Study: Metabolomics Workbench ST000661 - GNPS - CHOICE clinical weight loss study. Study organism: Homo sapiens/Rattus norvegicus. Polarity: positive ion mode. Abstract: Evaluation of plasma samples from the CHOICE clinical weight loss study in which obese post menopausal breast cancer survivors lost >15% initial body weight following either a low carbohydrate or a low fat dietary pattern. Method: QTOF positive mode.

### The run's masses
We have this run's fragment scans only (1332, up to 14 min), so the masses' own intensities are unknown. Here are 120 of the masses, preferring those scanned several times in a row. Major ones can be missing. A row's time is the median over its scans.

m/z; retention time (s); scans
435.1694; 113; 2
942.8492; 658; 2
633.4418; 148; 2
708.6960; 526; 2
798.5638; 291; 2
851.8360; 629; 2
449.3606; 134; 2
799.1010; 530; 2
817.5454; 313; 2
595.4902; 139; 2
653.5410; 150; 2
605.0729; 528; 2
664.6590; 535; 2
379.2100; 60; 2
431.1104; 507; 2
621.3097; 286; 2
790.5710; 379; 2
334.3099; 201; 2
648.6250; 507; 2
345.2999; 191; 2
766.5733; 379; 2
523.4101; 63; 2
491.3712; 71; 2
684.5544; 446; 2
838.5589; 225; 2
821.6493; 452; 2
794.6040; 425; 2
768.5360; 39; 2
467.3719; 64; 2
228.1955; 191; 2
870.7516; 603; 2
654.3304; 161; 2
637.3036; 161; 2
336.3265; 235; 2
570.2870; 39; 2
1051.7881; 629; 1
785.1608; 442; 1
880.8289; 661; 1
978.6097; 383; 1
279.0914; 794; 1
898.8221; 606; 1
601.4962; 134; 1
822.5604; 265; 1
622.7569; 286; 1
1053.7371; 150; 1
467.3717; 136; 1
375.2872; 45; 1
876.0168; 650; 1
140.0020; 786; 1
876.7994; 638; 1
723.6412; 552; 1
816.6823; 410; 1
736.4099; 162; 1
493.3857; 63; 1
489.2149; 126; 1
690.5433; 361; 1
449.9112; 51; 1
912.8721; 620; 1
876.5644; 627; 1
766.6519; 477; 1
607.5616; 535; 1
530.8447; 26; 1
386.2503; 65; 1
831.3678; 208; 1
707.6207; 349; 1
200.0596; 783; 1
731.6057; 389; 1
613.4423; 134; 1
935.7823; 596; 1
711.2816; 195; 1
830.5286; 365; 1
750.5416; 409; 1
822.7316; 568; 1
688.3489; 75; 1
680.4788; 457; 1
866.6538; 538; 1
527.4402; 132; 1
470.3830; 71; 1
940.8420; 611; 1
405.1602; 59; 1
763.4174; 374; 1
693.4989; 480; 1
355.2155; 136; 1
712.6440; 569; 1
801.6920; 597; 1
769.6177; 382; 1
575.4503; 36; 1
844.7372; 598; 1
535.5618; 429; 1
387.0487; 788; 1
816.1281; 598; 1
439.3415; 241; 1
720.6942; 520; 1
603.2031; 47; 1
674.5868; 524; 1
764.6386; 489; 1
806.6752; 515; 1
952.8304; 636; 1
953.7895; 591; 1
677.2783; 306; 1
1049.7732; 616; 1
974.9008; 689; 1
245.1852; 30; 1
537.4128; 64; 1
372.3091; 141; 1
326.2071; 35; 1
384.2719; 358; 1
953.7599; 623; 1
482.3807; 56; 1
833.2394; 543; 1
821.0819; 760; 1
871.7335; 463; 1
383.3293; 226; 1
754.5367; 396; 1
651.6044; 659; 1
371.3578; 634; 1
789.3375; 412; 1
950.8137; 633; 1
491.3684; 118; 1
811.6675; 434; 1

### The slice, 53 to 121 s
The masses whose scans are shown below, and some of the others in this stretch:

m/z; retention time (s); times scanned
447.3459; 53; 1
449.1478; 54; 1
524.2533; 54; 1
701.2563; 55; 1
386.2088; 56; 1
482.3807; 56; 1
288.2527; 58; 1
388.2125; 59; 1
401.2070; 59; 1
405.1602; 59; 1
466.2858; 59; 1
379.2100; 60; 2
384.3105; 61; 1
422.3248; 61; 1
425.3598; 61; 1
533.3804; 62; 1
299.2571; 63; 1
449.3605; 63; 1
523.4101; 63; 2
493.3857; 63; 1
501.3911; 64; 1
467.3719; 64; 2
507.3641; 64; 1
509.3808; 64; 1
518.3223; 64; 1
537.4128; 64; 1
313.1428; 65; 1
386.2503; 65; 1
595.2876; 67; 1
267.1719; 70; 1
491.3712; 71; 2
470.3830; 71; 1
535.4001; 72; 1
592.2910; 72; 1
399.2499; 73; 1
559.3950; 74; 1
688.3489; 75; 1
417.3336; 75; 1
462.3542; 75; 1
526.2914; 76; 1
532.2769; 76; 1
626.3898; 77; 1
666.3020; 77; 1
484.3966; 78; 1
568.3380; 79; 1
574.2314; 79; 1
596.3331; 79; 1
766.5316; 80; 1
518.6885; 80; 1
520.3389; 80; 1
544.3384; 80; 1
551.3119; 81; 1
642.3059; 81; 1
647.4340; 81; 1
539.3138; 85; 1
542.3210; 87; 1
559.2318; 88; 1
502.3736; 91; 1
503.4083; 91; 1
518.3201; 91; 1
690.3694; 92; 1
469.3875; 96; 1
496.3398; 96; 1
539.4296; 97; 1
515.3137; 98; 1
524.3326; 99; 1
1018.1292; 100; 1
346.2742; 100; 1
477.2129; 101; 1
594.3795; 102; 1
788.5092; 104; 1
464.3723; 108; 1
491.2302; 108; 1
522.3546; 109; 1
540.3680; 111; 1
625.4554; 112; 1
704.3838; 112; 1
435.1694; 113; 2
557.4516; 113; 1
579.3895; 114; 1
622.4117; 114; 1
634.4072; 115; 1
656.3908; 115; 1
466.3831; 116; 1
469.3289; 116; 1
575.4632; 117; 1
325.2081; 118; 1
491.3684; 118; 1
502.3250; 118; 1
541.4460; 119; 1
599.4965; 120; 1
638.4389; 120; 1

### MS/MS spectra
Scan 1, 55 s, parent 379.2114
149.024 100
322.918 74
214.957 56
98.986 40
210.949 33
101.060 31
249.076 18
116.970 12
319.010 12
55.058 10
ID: Tentative composition C21H31O6+. This scan alone may not settle the call.

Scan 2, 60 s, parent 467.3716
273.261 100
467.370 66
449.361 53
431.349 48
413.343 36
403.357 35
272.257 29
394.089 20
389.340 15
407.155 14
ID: Neutral losses: H2O to 449.361, 3 H2O to 413.343, CH2O2 + H2O to 403.357.

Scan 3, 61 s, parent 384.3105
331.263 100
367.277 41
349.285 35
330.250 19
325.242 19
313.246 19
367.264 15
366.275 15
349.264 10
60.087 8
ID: Tentative composition C22H42NO4+.

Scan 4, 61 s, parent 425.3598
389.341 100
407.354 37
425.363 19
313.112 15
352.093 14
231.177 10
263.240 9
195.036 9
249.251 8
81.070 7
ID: Tentative composition C26H49O4+. This scan alone may not settle the call.
Fragment ions:
- m/z 81.070 C6H9+
- m/z 389.341 C26H45O2+ loss of 2 H2O
- m/z 407.354 C26H47O3+ loss of H2O
- m/z 425.363 C26H49O4+ precursor

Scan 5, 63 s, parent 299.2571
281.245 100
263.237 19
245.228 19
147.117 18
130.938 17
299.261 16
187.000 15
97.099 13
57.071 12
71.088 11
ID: Composition C18H35O3+; not identified further. This scan alone may not settle the call.

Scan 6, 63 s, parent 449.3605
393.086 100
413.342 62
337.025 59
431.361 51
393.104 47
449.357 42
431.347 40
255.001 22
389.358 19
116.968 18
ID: Tentative composition C28H49O4+.

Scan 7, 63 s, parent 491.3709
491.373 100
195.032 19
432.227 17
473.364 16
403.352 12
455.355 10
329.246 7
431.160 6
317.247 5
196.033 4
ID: Tentative composition C30H51O5+. This scan alone may not settle the call.

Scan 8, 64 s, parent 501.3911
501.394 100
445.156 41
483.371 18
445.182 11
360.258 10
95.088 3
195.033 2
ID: Tentative composition C32H53O4+. This scan alone may not settle the call.

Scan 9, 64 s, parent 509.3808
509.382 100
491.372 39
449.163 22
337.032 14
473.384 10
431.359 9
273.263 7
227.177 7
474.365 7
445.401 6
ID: Tentative composition C30H53O6+. This scan alone may not settle the call.

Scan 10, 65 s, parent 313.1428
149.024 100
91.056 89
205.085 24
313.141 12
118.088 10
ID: Tentatively Benzyl butyl phthalate, CCCCOC(=O)c1ccccc1C(=O)OCc1ccccc1 or a related isomer (C19H20O4, [M+H]+).
Fragment ions:
- m/z 149.024 C8H5O3+
- m/z 205.085 C12H13O3+
- m/z 313.141 C19H21O4+ precursor

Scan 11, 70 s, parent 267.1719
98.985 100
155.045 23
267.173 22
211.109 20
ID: Neutral losses: C4H8 to 211.109. By mass alone: 155.045 C6H7N2O3+.

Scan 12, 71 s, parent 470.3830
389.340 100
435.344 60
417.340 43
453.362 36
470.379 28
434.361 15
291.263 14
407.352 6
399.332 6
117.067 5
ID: Tentative composition C27H52NO5+. This scan alone may not settle the call.

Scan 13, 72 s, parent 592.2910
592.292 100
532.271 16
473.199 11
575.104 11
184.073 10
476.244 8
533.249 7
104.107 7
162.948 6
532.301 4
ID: Neutral losses: C2H4O2 to 532.271. By mass alone: 104.107 C5H14NO+. Commonly read as 104.107 (choline), though other structures fit.

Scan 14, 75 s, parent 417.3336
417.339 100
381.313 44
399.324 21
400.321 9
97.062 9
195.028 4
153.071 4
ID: Composition C27H45O3+; not identified further. This scan alone may not settle the call.

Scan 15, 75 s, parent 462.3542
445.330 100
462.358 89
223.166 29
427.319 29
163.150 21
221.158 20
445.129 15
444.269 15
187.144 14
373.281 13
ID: Tentative composition C28H48NO4+. This scan alone may not settle the call.

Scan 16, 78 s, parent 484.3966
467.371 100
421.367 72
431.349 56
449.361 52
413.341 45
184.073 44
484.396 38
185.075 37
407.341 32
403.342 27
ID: Neutral losses: NH3 to 467.371, H2O + NH3 to 449.361.

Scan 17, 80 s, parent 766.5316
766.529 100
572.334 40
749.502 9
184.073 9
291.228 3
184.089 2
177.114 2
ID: Tentative composition C39H76NO13+.

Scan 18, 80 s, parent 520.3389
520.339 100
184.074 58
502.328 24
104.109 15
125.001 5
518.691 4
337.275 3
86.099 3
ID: A weak lead: LPC 18:2, C26H50NO7P, [M+H]+.
Fragment ions:
- m/z 125.001 C2H6O4P+
- m/z 184.074 C5H15NO4P+
- m/z 337.275 C21H37O3+
- m/z 502.328 C26H49NO6P+ loss of H2O
- m/z 520.339 C26H51NO7P+ precursor

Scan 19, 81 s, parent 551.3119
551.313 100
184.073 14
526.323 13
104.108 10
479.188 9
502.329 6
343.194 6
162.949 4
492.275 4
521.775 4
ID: By mass alone: 104.108 C5H14NO+. Commonly read as 104.108 (choline), though other structures fit.

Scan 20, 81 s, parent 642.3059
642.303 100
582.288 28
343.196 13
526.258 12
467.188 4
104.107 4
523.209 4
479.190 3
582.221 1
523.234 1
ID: Neutral losses: C2H4O2 to 582.288. By mass alone: 104.107 C5H14NO+.

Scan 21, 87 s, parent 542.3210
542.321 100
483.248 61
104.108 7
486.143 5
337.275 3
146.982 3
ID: Ion C26H50NNaO7P+, likely [M+Na]+ of C26H50NO7P; structure open. Likely class: Glycerophospholipids.
Fragment ions:
- m/z 104.108 C5H14NO+
- m/z 146.982 C2H5NaO4P+
- m/z 337.275 C21H37O3+
- m/z 483.248 C23H41NaO7P+ loss of C3H9N
- m/z 542.321 C26H50NNaO7P+ precursor

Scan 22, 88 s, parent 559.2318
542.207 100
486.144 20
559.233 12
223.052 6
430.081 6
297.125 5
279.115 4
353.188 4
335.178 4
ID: Neutral losses: NH3 to 542.207.

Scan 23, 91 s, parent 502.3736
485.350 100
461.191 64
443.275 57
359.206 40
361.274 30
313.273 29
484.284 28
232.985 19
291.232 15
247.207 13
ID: [M+NH4]+ of C27H48O7; best candidate, uncertain: CCCCCCCCCc1ccc(OCCOCCOCCOCCOCCOCCO)cc1.

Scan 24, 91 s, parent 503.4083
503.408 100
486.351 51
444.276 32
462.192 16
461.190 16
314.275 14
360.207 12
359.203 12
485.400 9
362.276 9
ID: Neutral losses: H2O to 485.400.

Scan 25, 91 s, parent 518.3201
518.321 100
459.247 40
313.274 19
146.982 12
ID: A weak lead: LPC 16:0, C24H50NO7P, [M+Na]+.
Fragment ions:
- m/z 146.982 C2H5NaO4P+
- m/z 313.274 C19H37O3+
- m/z 459.247 C21H41NaO7P+ loss of C3H9N
- m/z 518.321 C24H50NNaO7P+ precursor

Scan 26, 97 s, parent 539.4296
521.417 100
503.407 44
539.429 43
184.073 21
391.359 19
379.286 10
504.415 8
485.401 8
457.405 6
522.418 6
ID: Tentative composition C32H59O6+.

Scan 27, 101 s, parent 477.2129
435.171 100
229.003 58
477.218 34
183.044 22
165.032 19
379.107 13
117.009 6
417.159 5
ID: Tentative composition C22H39O7P2+. Likely class: Benzene and substituted derivatives.
Fragment ions:
- m/z 165.032 C5H10O4P+
- m/z 183.044 C12H7O2+
- m/z 229.003 C5H11O6P2+
- m/z 379.107 C15H25O7P2+ loss of C7H14
- m/z 417.159 C19H31O6P2+ loss of C3H8O
- m/z 435.171 C19H33O7P2+ loss of C3H6
- m/z 477.218 C22H39O7P2+ precursor

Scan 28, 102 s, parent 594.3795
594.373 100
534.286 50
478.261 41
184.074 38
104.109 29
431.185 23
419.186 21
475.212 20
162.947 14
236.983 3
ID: Composition C29H57NO9P+; not identified further.

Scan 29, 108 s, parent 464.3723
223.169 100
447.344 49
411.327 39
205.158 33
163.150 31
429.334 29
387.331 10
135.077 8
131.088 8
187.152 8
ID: Composition C28H50NO4+; not identified further. This scan alone may not settle the call.
Fragment ions:
- m/z 205.158 C14H21O+
- m/z 223.169 C14H23O2+
- m/z 411.327 C28H43O2+ loss of 2 H2O + NH3

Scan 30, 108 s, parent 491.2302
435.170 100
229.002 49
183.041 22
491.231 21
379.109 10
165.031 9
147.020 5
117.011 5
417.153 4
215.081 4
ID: Tentative composition C23H41O7P2+. Likely class: Benzene and substituted derivatives.
Fragment ions:
- m/z 147.020 C5H8O3P+
- m/z 165.031 C5H10O4P+
- m/z 229.002 C5H11O6P2+
- m/z 435.170 C19H33O7P2+ loss of C4H8
- m/z 491.231 C23H41O7P2+ precursor

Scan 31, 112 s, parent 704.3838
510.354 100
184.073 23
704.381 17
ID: Ranked ion formulas (unconfirmed): C34H58NO14+ 0.29.

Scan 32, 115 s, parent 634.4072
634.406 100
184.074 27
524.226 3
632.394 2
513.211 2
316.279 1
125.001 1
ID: A weak lead: PC 24:2;O, C32H60NO9P, [M+H]+.
Fragment ions:
- m/z 125.001 C2H6O4P+
- m/z 184.074 C5H15NO4P+
- m/z 634.406 C32H61NO9P+ precursor

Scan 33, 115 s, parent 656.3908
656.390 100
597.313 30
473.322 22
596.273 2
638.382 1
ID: Appears at about the same time as scan 32, and together they fit one molecule, C32H60NO9P, as [M+H]+ there and [M+Na]+ here. That would make the ion C32H60NNaO9P+.

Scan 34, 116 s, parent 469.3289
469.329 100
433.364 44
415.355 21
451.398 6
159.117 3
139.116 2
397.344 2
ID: Tentative composition C28H46NaO4+. This ion alone may not settle the call.

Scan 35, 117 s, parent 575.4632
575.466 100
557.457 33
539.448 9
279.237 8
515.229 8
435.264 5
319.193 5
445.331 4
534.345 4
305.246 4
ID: Tentative composition C36H63O5+. This scan alone may not settle the call.
Fragment ions:
- m/z 445.331 C28H45O4+
- m/z 539.448 C36H59O3+ loss of 2 H2O
- m/z 557.457 C36H61O4+ loss of H2O
- m/z 575.466 C36H63O5+ precursor

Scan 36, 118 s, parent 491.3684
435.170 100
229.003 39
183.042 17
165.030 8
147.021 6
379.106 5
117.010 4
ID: Tentative composition C28H52NaO5+. This ion alone may not settle the call. Some main peaks are unassigned, so the spectrum may be mixed.

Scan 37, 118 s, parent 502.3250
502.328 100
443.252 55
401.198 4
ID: Likely the lipid LPC O-16:1 (C24H50NO6P, [M+Na]+). This scan alone may not settle the call.
Fragment ions:
- m/z 443.252 C21H41NaO6P+ loss of C3H9N
- m/z 502.328 C24H50NNaO6P+ precursor

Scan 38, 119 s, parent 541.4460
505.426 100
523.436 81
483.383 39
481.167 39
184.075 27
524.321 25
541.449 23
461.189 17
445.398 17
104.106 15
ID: Tentative composition C32H61O6+.

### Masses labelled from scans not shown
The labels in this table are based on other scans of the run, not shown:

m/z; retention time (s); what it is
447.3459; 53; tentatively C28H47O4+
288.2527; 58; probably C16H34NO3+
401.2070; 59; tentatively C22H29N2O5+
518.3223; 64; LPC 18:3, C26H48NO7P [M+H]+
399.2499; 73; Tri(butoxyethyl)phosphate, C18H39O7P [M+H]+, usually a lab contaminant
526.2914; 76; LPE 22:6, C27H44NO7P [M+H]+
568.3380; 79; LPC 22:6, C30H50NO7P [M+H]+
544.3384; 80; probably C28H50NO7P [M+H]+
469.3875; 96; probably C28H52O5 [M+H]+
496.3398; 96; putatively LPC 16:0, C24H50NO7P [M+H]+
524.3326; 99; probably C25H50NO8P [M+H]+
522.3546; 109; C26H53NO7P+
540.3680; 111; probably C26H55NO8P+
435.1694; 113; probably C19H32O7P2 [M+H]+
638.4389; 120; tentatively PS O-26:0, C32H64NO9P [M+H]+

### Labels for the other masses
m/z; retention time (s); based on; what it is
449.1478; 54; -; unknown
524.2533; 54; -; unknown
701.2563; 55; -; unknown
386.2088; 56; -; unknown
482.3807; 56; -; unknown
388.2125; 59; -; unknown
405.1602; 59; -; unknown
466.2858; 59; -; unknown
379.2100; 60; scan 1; tentatively C21H31O6+
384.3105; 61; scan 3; tentatively C22H42NO4+
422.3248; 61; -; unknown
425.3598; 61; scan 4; tentatively C26H49O4+
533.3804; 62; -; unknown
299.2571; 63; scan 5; probably C18H35O3+
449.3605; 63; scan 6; tentatively C28H49O4+
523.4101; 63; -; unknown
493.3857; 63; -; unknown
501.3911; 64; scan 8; tentatively C32H53O4+
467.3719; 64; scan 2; unknown
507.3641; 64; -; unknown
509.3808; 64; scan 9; tentatively C30H53O6+
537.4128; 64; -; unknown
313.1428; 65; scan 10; tentatively Benzyl butyl phthalate or an isomer, C19H20O4 [M+H]+, usually a lab contaminant
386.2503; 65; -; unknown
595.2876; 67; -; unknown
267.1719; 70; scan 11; unknown
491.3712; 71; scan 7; tentatively C30H51O5+
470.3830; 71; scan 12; tentatively C27H52NO5+
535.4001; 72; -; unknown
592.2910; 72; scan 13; unknown
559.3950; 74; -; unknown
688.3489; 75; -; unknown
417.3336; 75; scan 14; probably C27H45O3+
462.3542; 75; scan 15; tentatively C28H48NO4+
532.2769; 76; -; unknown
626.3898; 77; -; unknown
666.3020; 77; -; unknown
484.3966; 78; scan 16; unknown
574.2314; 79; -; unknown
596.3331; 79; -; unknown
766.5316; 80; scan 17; tentatively C39H76NO13+
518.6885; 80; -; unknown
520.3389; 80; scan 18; tentatively LPC 18:2, C26H50NO7P [M+H]+
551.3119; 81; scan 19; unknown
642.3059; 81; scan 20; unknown
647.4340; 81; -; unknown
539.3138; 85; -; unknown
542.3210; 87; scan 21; probably C26H50NO7P [M+Na]+
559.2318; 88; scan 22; unknown
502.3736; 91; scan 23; tentatively CCCCCCCCCc1ccc(OCCOCCOCCOCCOCCOCCO)cc1, C27H48O7 [M+NH4]+, usually a lab contaminant
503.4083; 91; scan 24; unknown
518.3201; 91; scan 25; tentatively LPC 16:0, C24H50NO7P [M+Na]+
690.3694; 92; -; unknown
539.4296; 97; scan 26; tentatively C32H59O6+
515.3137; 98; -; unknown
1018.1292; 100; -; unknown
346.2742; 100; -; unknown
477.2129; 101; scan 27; tentatively C22H39O7P2+
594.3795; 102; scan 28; probably C29H57NO9P+
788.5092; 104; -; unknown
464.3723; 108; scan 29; probably C28H50NO4+
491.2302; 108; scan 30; tentatively C23H41O7P2+
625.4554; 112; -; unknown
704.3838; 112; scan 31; unknown
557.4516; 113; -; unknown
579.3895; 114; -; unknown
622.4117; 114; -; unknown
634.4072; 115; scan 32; tentatively PC 24:2;O, C32H60NO9P [M+H]+
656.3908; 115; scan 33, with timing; probably [M+Na]+ of the molecule that gives 634.4072 (tentatively PC 24:2;O)
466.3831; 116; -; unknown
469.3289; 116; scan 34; tentatively C28H46NaO4+
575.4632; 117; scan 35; tentatively C36H63O5+
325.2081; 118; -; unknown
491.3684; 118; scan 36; tentatively C28H52NaO5+ (the spectrum may be mixed)
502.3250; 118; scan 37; likely LPC O-16:1, C24H50NO6P [M+Na]+
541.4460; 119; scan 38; tentatively C32H61O6+
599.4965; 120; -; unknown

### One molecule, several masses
- At 115 s, 2 masses probably come from one molecule, tentatively PC 24:2;O (C32H60NO9P): 634.4072 [M+H]+ and 656.3908 [M+Na]+.